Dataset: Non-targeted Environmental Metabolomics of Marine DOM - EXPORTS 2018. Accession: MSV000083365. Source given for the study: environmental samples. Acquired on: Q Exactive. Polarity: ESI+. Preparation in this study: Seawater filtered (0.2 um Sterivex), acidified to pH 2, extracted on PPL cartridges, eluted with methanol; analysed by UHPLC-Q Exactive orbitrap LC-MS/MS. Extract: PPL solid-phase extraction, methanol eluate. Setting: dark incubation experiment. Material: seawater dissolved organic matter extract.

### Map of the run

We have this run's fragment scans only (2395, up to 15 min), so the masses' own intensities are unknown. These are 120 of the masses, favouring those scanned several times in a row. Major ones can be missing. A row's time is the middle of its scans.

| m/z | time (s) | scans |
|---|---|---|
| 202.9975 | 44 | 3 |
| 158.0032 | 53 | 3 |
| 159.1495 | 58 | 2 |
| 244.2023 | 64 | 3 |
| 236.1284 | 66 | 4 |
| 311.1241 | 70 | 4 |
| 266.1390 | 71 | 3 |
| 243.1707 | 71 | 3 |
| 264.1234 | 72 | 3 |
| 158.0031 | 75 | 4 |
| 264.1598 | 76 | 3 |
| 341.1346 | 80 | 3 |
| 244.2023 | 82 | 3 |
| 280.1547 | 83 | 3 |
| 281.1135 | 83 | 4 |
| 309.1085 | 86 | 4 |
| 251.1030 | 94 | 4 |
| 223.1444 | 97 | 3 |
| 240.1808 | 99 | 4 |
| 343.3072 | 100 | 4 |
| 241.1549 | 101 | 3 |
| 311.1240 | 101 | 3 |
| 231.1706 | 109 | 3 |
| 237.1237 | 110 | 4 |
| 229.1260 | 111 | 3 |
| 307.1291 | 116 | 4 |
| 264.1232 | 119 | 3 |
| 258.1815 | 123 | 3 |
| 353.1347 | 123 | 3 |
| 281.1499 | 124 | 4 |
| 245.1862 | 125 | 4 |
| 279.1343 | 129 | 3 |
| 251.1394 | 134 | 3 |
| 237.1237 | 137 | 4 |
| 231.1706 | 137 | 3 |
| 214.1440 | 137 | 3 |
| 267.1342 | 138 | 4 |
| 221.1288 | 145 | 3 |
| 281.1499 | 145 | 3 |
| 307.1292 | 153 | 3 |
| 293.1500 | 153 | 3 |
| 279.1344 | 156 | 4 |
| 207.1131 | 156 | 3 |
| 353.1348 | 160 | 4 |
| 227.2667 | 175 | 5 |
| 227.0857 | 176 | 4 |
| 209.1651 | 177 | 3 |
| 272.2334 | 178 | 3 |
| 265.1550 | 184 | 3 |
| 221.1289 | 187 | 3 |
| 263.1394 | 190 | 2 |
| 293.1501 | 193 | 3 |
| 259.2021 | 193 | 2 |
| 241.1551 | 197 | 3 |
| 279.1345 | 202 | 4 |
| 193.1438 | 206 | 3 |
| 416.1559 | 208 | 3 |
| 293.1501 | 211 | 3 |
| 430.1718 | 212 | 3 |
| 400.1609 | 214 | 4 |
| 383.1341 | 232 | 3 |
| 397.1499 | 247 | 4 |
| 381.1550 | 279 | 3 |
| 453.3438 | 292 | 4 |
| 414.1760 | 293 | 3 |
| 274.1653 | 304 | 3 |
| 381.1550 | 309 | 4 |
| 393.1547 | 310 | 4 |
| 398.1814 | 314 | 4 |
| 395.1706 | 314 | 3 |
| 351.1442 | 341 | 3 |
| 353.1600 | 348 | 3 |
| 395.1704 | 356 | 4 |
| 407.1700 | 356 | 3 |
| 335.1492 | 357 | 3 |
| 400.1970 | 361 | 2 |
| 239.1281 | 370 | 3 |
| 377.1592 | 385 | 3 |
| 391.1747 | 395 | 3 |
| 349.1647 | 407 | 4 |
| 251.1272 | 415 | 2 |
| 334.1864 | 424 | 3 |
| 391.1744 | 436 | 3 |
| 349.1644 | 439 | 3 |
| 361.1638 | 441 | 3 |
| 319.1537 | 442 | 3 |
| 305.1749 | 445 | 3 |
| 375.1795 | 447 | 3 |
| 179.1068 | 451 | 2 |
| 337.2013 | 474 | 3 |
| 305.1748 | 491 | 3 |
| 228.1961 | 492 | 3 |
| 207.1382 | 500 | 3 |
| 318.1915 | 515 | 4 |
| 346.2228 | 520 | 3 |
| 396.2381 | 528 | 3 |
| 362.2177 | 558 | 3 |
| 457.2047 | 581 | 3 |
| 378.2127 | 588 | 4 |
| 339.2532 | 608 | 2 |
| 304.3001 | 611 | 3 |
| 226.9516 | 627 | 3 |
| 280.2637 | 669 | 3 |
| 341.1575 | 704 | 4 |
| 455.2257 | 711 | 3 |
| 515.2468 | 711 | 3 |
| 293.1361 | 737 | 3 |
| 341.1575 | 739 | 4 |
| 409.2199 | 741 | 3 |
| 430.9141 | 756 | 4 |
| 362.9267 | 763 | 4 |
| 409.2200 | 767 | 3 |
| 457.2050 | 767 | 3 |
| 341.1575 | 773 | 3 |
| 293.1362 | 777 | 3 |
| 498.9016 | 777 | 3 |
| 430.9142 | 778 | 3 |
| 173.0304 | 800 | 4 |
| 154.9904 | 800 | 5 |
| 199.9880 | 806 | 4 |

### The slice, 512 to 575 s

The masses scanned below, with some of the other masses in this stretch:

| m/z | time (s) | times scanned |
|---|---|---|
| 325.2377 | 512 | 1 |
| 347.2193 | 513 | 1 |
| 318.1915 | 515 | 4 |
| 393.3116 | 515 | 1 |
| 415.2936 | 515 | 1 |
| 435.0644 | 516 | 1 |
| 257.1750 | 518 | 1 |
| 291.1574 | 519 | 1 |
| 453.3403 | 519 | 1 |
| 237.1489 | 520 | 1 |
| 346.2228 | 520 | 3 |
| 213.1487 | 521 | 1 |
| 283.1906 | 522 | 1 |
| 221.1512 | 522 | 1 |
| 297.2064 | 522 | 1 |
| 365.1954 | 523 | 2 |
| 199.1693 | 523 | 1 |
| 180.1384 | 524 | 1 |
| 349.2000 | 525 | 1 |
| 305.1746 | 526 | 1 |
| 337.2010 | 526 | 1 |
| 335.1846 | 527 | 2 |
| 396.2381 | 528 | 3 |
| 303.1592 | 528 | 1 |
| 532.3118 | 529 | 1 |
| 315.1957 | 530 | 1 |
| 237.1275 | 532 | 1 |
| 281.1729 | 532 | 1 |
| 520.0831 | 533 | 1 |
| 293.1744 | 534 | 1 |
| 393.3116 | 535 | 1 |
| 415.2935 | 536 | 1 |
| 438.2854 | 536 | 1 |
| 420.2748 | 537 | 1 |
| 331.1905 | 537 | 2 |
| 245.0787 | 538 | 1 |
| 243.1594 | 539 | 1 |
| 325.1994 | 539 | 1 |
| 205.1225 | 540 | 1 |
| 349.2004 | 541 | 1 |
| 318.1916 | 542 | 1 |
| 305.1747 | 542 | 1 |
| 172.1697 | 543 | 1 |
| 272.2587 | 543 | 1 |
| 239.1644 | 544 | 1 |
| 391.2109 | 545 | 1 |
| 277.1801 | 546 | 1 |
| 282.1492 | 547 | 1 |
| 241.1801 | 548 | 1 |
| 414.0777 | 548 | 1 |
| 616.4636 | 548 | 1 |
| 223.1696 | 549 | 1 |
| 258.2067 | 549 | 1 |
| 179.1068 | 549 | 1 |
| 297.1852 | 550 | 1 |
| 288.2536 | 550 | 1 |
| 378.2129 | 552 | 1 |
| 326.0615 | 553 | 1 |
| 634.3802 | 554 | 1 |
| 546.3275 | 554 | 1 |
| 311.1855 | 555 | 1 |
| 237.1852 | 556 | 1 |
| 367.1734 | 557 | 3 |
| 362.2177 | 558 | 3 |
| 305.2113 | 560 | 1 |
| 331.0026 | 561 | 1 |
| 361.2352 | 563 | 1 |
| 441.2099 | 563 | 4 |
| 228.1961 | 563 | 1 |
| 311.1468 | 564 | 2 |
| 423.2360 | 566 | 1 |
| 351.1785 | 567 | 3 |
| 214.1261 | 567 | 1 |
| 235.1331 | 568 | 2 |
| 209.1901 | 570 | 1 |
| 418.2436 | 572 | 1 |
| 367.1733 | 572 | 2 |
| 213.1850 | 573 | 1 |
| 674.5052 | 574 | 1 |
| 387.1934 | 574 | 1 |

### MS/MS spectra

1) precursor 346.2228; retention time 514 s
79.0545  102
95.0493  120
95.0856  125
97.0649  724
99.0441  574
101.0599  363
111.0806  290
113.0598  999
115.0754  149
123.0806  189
Ion formula C17H32NO6+; adduct and structure open. Confidence 0.97.
Fragment ions: 115.0754 = C6H11O2+; 113.0598 = C6H9O2+; 111.0806 = C7H11O+; 101.0599 = C5H9O2+; 99.0441 = C5H7O2+; 97.0649 = C6H9O+; 95.0856 = C7H11+; 95.0493 = C6H7O+; 79.0545 = C6H7+

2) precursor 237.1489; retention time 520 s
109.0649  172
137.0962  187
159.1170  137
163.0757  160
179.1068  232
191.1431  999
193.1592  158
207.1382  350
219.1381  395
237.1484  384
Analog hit: Terrecyclic Acid | C=C1C(=O)CC2C3CCC(C(=O)O)C12CC3(C)C | [M+H]+ | delta -12.0000 | -C. Ion C14H21O3+, neutral C14H20O3. The formula is firmer than the structure.
Fragment ions: 237.1484 = C14H21O3+ (precursor); 219.1381 = C14H19O2+ (H2O lost); 207.1382 = C13H19O2+ (CH2O lost); 191.1431 = C13H19O+ (CH2O2 lost); 163.0757 = C10H11O2+ (C4H10O lost); 159.1170 = C12H15+ (C2H6O3 lost); 109.0649 = C7H9O+ (C7H12O2 lost)

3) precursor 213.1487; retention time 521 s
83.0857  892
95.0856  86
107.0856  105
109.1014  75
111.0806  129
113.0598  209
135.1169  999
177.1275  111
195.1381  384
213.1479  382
Level 3: related to the [M+H-H2O]+ ion of 10-Hydroxydecanoic acid, O=C(O)CCCCCCCCCO, with +C2H2O (+42.0106 Da). That gives C12H21O3+. Treat the relationship as a lead only.
Fragment ions: 213.1479 = C12H21O3+ (precursor); 195.1381 = C12H19O2+ (H2O lost); 177.1275 = C12H17O+ (2 H2O lost); 135.1169 = C10H15+ (C2H6O3 lost); 113.0598 = C6H9O2+ (C6H12O lost); 111.0806 = C7H11O+ (C5H10O2 lost); 109.1014 = C8H13+ (C4H8O3 lost); 107.0856 = C8H11+ (C4H10O3 lost); 95.0856 = C7H11+ (C5H10O3 lost); 83.0857 = C6H11+ (C6H10O3 lost)

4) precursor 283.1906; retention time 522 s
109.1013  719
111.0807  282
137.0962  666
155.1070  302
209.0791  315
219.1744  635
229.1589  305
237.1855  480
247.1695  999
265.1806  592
Ion formula C16H27O4+; adduct and structure open. Confidence 1.00.
Fragment ions: 265.1806 = C16H25O3+ (H2O lost); 247.1695 = C16H23O2+ (2 H2O lost); 237.1855 = C15H25O2+ (CH2O2 lost); 229.1589 = C16H21O+ (3 H2O lost); 219.1744 = C15H23O+ (CH2O2 + H2O lost); 155.1070 = C9H15O2+ (C7H12O2 lost); 137.0962 = C9H13O+ (C7H14O3 lost); 111.0807 = C7H11O+ (C9H16O3 lost); 109.1013 = C8H13+ (C8H14O4 lost)

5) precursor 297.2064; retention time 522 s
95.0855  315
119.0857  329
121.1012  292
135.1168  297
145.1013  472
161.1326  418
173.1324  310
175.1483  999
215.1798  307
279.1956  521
Ion formula C17H29O4+; adduct and structure open. Confidence 0.97.
Fragment ions: 279.1956 = C17H27O3+ (H2O lost); 215.1798 = C16H23+; 175.1483 = C13H19+ (C4H10O4 lost); 161.1326 = C12H17+ (C5H12O4 lost); 145.1013 = C11H13+; 135.1168 = C10H15+ (C7H14O4 lost); 121.1012 = C9H13+ (C8H16O4 lost); 119.0857 = C9H11+ (C8H18O4 lost); 95.0855 = C7H11+

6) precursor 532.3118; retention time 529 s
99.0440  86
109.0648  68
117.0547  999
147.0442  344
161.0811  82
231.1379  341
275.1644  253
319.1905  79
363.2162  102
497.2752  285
C26H46NO10+; most likely C26H42O10 as [M+NH4]+. No structure assigned. Confidence 0.92.
Fragment ions: 497.2752 = C26H41O9+ (H2O + NH3 lost); 275.1644 = C17H23O3+; 231.1379 = C15H19O2+; 161.0811 = C7H13O4+; 147.0442 = C9H7O2+; 117.0547 = C5H9O3+; 109.0648 = C7H9O+; 99.0440 = C5H7O2+

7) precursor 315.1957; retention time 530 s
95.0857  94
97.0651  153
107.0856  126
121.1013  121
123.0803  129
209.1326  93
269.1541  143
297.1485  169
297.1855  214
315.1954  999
Ion formula C20H27O3+; adduct and structure open. Confidence 1.00.
Fragment ions: 315.1954 = C20H27O3+ (precursor); 297.1855 = C20H25O2+ (H2O lost); 269.1541 = C18H21O2+ (C2H6O lost); 209.1326 = C16H17+ (C4H10O3 lost); 121.1013 = C9H13+ (C11H14O3 lost); 107.0856 = C8H11+; 97.0651 = C6H9O+; 95.0857 = C7H11+

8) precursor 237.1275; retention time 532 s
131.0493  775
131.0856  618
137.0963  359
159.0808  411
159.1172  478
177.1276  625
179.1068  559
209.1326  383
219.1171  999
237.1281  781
Ion formula C17H17O+; adduct and structure open. Confidence 1.00.
Fragment ions: 237.1281 = C17H17O+ (precursor); 219.1171 = C17H15+ (H2O lost); 209.1326 = C16H17+ (CO lost); 159.0808 = C11H11O+ (C6H6 lost); 137.0963 = C9H13O+ (C8H4 lost); 131.0856 = C10H11+ (C7H6O lost); 131.0493 = C9H7O+ (C8H10 lost)

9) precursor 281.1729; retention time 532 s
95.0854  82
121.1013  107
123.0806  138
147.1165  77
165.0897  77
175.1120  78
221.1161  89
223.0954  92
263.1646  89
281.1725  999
Best ion formula, uncertain: C14H26NaO4+. The call may need more than this one scan. Confidence 0.63.
Fragment ions: 281.1725 = C14H26NaO4+ (precursor); 175.1120 = C12H15O+; 165.0897 = C8H14NaO2+ (C6H12O2 lost); 147.1165 = C11H15+; 121.1013 = C9H13+; 95.0854 = C7H11+ (C7H15NaO4 lost)

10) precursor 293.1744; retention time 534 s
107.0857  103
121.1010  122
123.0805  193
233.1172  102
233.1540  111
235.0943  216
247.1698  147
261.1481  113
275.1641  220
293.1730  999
Losses from the precursor: H2O to 275.1641, CH4O to 261.1481, CH2O2 to 247.1698, C2H4O2 to 233.1540. Fragments with one fitting formula: 121.1010 C9H13+, 107.0857 C8H11+.

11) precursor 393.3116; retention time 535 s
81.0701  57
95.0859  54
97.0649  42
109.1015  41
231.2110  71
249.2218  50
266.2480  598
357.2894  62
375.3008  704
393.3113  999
Ion formula C23H41N2O3+; adduct and structure open. Confidence 0.97.
Fragment ions: 393.3113 = C23H41N2O3+ (precursor); 375.3008 = C23H39N2O2+ (H2O lost); 357.2894 = C23H37N2O+ (2 H2O lost); 266.2480 = C17H32NO+ (C6H9NO2 lost); 249.2218 = C17H29O+ (C6H12N2O2 lost); 231.2110 = C17H27+ (C6H14N2O3 lost); 109.1015 = C8H13+; 97.0649 = C6H9O+; 95.0859 = C7H11+; 81.0701 = C6H9+

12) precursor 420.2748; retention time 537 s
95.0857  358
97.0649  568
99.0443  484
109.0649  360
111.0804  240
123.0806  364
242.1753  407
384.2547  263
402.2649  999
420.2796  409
Ion formula C24H38NO5+; adduct and structure open. Confidence 0.99.
Fragment ions: 420.2796 = C24H38NO5+ (precursor); 402.2649 = C24H36NO4+ (H2O lost); 384.2547 = C24H34NO3+ (2 H2O lost); 242.1753 = C13H24NO3+ (C11H14O2 lost); 111.0804 = C7H11O+; 109.0649 = C7H9O+; 99.0443 = C5H7O2+; 97.0649 = C6H9O+; 95.0857 = C7H11+

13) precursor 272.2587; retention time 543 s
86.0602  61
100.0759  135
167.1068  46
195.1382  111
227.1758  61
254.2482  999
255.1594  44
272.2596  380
C16H34NO2+; most likely C16H33NO2 as [M+H]+. No structure assigned. Confidence 0.89.
Fragment ions: 272.2596 = C16H34NO2+ (precursor); 254.2482 = C16H32NO+ (H2O lost); 100.0759 = C5H10NO+ (C11H24O lost); 86.0602 = C4H8NO+ (C12H26O lost)

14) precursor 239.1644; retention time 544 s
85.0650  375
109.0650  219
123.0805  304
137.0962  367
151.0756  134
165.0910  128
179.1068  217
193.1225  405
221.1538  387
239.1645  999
Ion formula C14H23O3+; adduct and structure open. Confidence 1.00.
Fragment ions: 239.1645 = C14H23O3+ (precursor); 221.1538 = C14H21O2+ (H2O lost); 193.1225 = C12H17O2+ (C2H6O lost); 179.1068 = C11H15O2+ (C3H8O lost); 165.0910 = C10H13O2+ (C4H10O lost); 151.0756 = C9H11O2+ (C5H12O lost); 137.0962 = C9H13O+ (C5H10O2 lost); 109.0650 = C7H9O+ (C7H14O2 lost); 85.0650 = C5H9O+ (C9H14O2 lost)

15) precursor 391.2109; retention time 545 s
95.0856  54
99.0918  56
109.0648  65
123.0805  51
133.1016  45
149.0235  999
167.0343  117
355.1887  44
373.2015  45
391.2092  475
C22H31O6+; most likely C22H30O6 as [M+H]+. No structure assigned. Confidence 0.87.
Fragment ions: 391.2092 = C22H31O6+ (precursor); 373.2015 = C22H29O5+ (H2O lost); 167.0343 = C8H7O4+; 149.0235 = C8H5O3+; 133.1016 = C10H13+; 109.0648 = C7H9O+; 95.0856 = C7H11+

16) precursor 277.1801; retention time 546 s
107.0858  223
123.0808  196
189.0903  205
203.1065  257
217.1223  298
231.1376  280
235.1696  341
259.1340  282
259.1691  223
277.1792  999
Ion formula C17H25O3+; adduct and structure open. Confidence 0.99.
Fragment ions: 277.1792 = C17H25O3+ (precursor); 259.1691 = C17H23O2+ (H2O lost); 235.1696 = C15H23O2+ (C2H2O lost); 231.1376 = C15H19O2+ (C2H6O lost); 217.1223 = C14H17O2+ (C3H8O lost); 203.1065 = C13H15O2+ (C4H10O lost); 189.0903 = C12H13O2+ (C5H12O lost); 107.0858 = C8H11+ (C9H14O3 lost)

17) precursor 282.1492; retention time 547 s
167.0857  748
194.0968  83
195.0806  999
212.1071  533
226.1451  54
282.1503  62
C18H20NO2+; most likely C18H19NO2 as [M+H]+. No structure assigned. Confidence 0.95.
Fragment ions: 282.1503 = C18H20NO2+ (precursor); 212.1071 = C14H14NO+ (C4H6O lost); 195.0806 = C14H11O+ (C4H9NO lost); 194.0968 = C14H12N+ (C4H8O2 lost); 167.0857 = C13H11+ (C5H9NO2 lost)
Chance of each structure for C18H19NO2 [M+H]+: CCCC(=O)NC(C(=O)c1ccccc1)c1ccccc1 (in silico) (0.07); 2-methyl-N-(2-oxo-1,2-diphenylethyl)propanamide, CC(C)C(=O)NC(C(=O)c1ccccc1)c1ccccc1 (0.05); other (0.88)

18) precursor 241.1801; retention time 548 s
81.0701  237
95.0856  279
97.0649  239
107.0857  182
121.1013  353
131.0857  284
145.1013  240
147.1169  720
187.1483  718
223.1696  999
Ion formula C14H25O3+; adduct and structure open. Confidence 0.98.
Fragment ions: 223.1696 = C14H23O2+ (H2O lost); 187.1483 = C14H19+ (3 H2O lost); 147.1169 = C11H15+; 145.1013 = C11H13+; 131.0857 = C10H11+; 121.1013 = C9H13+ (C5H12O3 lost); 107.0857 = C8H11+ (C6H14O3 lost); 97.0649 = C6H9O+ (C8H16O2 lost); 95.0856 = C7H11+ (C7H14O3 lost); 81.0701 = C6H9+ (C8H16O3 lost)

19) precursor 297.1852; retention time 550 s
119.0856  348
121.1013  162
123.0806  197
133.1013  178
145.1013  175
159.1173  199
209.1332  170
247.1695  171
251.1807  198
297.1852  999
Ion formula C20H25O2+; adduct and structure open. Confidence 1.00.
Fragment ions: 297.1852 = C20H25O2+ (precursor); 251.1807 = C19H23+ (CH2O2 lost); 247.1695 = C16H23O2+ (C4H2 lost); 209.1332 = C16H17+ (C4H8O2 lost); 159.1173 = C12H15+ (C8H10O2 lost); 145.1013 = C11H13+ (C9H12O2 lost); 133.1013 = C10H13+ (C10H12O2 lost); 121.1013 = C9H13+ (C11H12O2 lost); 119.0856 = C9H11+ (C11H14O2 lost)

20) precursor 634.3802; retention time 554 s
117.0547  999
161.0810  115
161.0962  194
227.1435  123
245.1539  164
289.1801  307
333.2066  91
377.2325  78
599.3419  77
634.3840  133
C31H56NO12+; most likely C31H52O12 as [M+NH4]+. No structure assigned. Confidence 0.93.
Fragment ions: 634.3840 = C31H56NO12+ (precursor); 599.3419 = C31H51O11+ (H2O + NH3 lost); 333.2066 = C20H29O4+; 289.1801 = C18H25O3+; 245.1539 = C16H21O2+; 227.1435 = C16H19O+; 161.0962 = C11H13O+; 161.0810 = C7H13O4+; 117.0547 = C5H9O3+

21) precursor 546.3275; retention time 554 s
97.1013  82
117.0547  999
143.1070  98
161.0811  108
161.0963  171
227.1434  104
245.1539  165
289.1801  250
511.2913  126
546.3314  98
C27H48NO10+; most likely C27H44O10 as [M+NH4]+. No structure assigned. Confidence 0.94.
Fragment ions: 546.3314 = C27H48NO10+ (precursor); 511.2913 = C27H43O9+ (H2O + NH3 lost); 289.1801 = C18H25O3+; 245.1539 = C16H21O2+; 227.1434 = C16H19O+; 161.0963 = C11H13O+; 161.0811 = C7H13O4+; 143.1070 = C8H15O2+; 117.0547 = C5H9O3+; 97.1013 = C7H13+

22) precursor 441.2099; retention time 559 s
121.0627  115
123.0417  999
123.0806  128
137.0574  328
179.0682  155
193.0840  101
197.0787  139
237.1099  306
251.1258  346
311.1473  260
C20H34NaO9+; most likely C20H34O9 as [M+Na]+. No structure assigned. Confidence 0.79.
Fragment ions: 311.1473 = C14H24NaO6+ (C6H10O3 lost); 251.1258 = C12H20NaO4+ (C8H14O5 lost); 237.1099 = C11H18NaO4+; 197.0787 = C8H14NaO4+; 193.0840 = C9H14NaO3+; 179.0682 = C8H12NaO3+; 137.0574 = C6H10NaO2+; 123.0417 = C5H8NaO2+; 121.0627 = C6H10NaO+

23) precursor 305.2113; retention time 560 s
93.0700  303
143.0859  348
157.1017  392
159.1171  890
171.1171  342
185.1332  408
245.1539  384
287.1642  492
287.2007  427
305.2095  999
Ion formula C19H29O3+; adduct and structure open. Confidence 1.00.
Fragment ions: 305.2095 = C19H29O3+ (precursor); 287.2007 = C19H27O2+ (H2O lost); 245.1539 = C16H21O2+ (C3H8O lost); 185.1332 = C14H17+ (C5H12O3 lost); 171.1171 = C13H15+ (C6H14O3 lost); 159.1171 = C12H15+ (C7H14O3 lost); 157.1017 = C12H13+ (C7H16O3 lost); 143.0859 = C11H11+ (C8H18O3 lost); 93.0700 = C7H9+

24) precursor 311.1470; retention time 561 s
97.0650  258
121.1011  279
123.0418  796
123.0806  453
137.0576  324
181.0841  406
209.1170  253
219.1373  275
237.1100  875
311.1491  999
Fragments with one fitting formula: 121.1011 C9H13+, 97.0650 C6H9O+. Candidate ion formulas, none certain: C14H24NaO6+ 0.12.

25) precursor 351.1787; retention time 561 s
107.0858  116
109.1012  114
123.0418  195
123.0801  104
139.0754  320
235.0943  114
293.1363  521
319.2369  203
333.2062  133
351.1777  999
C17H28NaO6+; most likely C17H28O6 as [M+Na]+. No structure assigned. A better scan would help confirm this. Confidence 0.79.
Fragment ions: 351.1777 = C17H28NaO6+ (precursor); 293.1363 = C14H22NaO5+ (C3H6O lost); 235.0943 = C11H16NaO4+ (C6H12O2 lost); 139.0754 = C8H11O2+; 123.0418 = C5H8NaO2+; 109.1012 = C8H13+; 107.0858 = C8H11+

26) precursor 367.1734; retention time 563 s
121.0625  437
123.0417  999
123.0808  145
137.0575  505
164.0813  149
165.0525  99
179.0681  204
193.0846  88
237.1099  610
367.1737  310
C17H28NaO7+; most likely C17H28O7 as [M+Na]+. No structure assigned. Confidence 0.80.
Fragment ions: 367.1737 = C17H28NaO7+ (precursor); 237.1099 = C11H18NaO4+ (C6H10O3 lost); 193.0846 = C9H14NaO3+ (C8H14O4 lost); 179.0681 = C8H12NaO3+ (C9H16O4 lost); 165.0525 = C7H10NaO3+; 137.0575 = C6H10NaO2+; 123.0417 = C5H8NaO2+; 121.0625 = C6H10NaO+

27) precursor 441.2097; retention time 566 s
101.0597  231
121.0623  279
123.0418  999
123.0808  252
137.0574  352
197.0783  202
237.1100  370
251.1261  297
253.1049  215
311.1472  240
C20H34NaO9+; most likely C20H34O9 as [M+Na]+. No structure assigned. Confidence 0.77.
Fragment ions: 311.1472 = C14H24NaO6+ (C6H10O3 lost); 253.1049 = C11H18NaO5+ (C9H16O4 lost); 251.1261 = C12H20NaO4+ (C8H14O5 lost); 237.1100 = C11H18NaO4+; 197.0783 = C8H14NaO4+; 137.0574 = C6H10NaO2+; 123.0418 = C5H8NaO2+; 121.0623 = C6H10NaO+; 101.0597 = C5H9O2+

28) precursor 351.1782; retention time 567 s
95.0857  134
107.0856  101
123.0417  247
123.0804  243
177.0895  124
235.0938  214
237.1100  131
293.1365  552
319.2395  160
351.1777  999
C17H28NaO6+; most likely C17H28O6 as [M+Na]+. No structure assigned. A better scan would help confirm this. Confidence 0.82.
Fragment ions: 351.1777 = C17H28NaO6+ (precursor); 293.1365 = C14H22NaO5+ (C3H6O lost); 237.1100 = C11H18NaO4+ (C6H10O2 lost); 235.0938 = C11H16NaO4+ (C6H12O2 lost); 177.0895 = C9H14NaO2+ (C8H14O4 lost); 123.0417 = C5H8NaO2+; 107.0856 = C8H11+; 95.0857 = C7H11+

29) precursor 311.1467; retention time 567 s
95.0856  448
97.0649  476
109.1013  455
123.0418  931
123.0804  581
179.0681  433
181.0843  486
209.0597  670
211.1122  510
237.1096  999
Fragments with one fitting formula: 109.1013 C8H13+, 97.0649 C6H9O+, 95.0856 C7H11+.

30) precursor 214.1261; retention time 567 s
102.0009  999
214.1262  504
C11H19NOS, seen as [M+H]+; assigned to Octhilinone, CCCCCCCCn1sccc1=O. A better scan would help confirm this. Confidence 0.90.
Fragment ions: 214.1262 = C11H20NOS+ (precursor); 102.0009 = C3H4NOS+ (C8H16 lost)
Chance of each structure for C11H19NOS [M+H]+: Octhilinone, CCCCCCCCn1sccc1=O (0.90); other (0.10)

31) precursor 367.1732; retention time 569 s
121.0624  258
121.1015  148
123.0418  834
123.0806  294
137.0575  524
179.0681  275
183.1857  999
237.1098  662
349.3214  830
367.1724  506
C17H28NaO7+; most likely C17H28O7 as [M+Na]+. No structure assigned. A better scan would help confirm this. Confidence 0.79.
Fragment ions: 367.1724 = C17H28NaO7+ (precursor); 237.1098 = C11H18NaO4+ (C6H10O3 lost); 179.0681 = C8H12NaO3+ (C9H16O4 lost); 137.0575 = C6H10NaO2+; 123.0418 = C5H8NaO2+; 121.1015 = C9H13+; 121.0624 = C6H10NaO+

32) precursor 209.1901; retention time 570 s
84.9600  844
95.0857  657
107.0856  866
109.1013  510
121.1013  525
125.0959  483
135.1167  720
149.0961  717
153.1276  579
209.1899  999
Ion formula C14H25O+; adduct and structure open. Confidence 0.99.
Fragment ions: 209.1899 = C14H25O+ (precursor); 153.1276 = C10H17O+ (C4H8 lost); 135.1167 = C10H15+ (C4H10O lost); 125.0959 = C8H13O+ (C6H12 lost); 121.1013 = C9H13+ (C5H12O lost); 109.1013 = C8H13+ (C6H12O lost); 107.0856 = C8H11+ (C6H14O lost); 95.0857 = C7H11+ (C7H14O lost)

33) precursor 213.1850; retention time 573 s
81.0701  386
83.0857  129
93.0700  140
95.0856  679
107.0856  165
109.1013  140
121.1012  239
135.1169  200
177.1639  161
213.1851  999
C13H25O2+; most likely C13H24O2 as [M+H]+. No structure assigned. Confidence 0.89.
Fragment ions: 213.1851 = C13H25O2+ (precursor); 177.1639 = C13H21+ (2 H2O lost); 135.1169 = C10H15+; 109.1013 = C8H13+ (C5H12O2 lost); 107.0856 = C8H11+; 95.0856 = C7H11+ (C6H14O2 lost); 93.0700 = C7H9+; 83.0857 = C6H11+ (C7H14O2 lost); 81.0701 = C6H9+ (C7H16O2 lost)

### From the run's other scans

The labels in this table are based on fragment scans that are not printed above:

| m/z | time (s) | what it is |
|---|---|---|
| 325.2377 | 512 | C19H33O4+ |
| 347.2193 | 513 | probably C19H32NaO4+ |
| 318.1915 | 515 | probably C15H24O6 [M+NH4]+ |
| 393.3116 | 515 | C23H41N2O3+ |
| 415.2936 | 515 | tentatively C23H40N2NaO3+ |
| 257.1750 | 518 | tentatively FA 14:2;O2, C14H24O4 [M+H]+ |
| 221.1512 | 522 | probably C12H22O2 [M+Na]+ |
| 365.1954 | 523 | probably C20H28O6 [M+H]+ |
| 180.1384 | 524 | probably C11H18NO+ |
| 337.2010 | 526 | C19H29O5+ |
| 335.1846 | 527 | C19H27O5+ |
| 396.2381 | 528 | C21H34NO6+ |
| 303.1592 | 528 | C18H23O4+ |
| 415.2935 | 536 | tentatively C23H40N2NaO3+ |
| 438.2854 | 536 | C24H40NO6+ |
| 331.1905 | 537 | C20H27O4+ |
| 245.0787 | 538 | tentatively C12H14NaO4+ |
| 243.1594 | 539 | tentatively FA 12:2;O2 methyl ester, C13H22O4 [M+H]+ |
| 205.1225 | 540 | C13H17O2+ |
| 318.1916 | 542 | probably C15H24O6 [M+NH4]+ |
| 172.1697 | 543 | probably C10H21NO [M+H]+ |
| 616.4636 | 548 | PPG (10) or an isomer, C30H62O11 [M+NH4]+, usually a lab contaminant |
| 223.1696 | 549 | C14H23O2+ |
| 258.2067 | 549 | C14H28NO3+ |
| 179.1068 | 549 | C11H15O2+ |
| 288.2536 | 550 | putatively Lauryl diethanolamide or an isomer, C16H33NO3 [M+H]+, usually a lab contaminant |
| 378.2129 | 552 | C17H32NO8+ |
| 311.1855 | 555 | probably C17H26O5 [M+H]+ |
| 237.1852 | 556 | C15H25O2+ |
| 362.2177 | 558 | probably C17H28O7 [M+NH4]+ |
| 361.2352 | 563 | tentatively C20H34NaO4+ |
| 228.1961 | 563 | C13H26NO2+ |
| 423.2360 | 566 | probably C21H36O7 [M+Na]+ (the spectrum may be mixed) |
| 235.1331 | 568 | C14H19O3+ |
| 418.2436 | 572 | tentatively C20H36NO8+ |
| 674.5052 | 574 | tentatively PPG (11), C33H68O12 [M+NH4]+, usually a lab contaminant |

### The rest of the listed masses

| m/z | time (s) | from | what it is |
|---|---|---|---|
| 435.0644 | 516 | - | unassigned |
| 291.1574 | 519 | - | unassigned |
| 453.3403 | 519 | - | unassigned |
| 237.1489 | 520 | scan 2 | probably C14H20O3 [M+H]+ |
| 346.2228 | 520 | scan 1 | C17H32NO6+ |
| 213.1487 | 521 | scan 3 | C12H21O3+ |
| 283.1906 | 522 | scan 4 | C16H27O4+ |
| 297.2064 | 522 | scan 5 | C17H29O4+ |
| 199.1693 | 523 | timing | probably [M+H]+ of the molecule that gives 221.1512 (C12H22O2) |
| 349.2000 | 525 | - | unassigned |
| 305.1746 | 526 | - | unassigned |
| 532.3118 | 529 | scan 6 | probably C26H42O10 [M+NH4]+ |
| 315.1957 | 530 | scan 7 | C20H27O3+ |
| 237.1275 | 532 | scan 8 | C17H17O+ |
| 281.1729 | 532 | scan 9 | tentatively C14H26NaO4+ |
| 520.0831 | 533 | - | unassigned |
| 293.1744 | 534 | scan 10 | unassigned |
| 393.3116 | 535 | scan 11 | C23H41N2O3+ |
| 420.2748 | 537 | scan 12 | C24H38NO5+ |
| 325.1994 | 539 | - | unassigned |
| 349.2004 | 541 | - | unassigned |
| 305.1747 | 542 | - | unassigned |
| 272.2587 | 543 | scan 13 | probably C16H33NO2 [M+H]+ |
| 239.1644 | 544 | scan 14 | C14H23O3+ |
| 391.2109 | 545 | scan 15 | probably C22H30O6 [M+H]+ |
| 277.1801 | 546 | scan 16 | C17H25O3+ |
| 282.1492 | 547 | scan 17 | probably C18H19NO2 [M+H]+ |
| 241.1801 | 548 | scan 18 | C14H25O3+ |
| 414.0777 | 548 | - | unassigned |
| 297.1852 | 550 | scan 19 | C20H25O2+ |
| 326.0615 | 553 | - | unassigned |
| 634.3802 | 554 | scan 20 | probably C31H52O12 [M+NH4]+ |
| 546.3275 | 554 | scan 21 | probably C27H44O10 [M+NH4]+ |
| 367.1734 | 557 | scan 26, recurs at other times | probably C17H28O7 [M+Na]+ (perhaps background, or a peak's tail) |
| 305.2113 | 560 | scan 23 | C19H29O3+ |
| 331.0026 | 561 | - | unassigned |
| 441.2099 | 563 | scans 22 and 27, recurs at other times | probably C20H34O9 [M+Na]+ (perhaps background, or a peak's tail) |
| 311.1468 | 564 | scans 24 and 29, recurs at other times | unassigned (perhaps background, or a peak's tail) |
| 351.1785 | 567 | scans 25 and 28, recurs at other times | probably C17H28O6 [M+Na]+ (perhaps background, or a peak's tail) |
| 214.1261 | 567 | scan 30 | likely Octhilinone, C11H19NOS [M+H]+, usually a lab contaminant |
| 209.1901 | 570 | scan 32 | C14H25O+ |
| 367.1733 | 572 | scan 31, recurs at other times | probably C17H28O7 [M+Na]+ (perhaps background, or a peak's tail) |
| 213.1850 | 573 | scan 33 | probably C13H24O2 [M+H]+ |
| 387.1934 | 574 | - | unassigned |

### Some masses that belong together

- At 522 s, 2 masses probably come from one molecule, C12H22O2: 221.1512 [M+Na]+ and 199.1693 [M+H]+.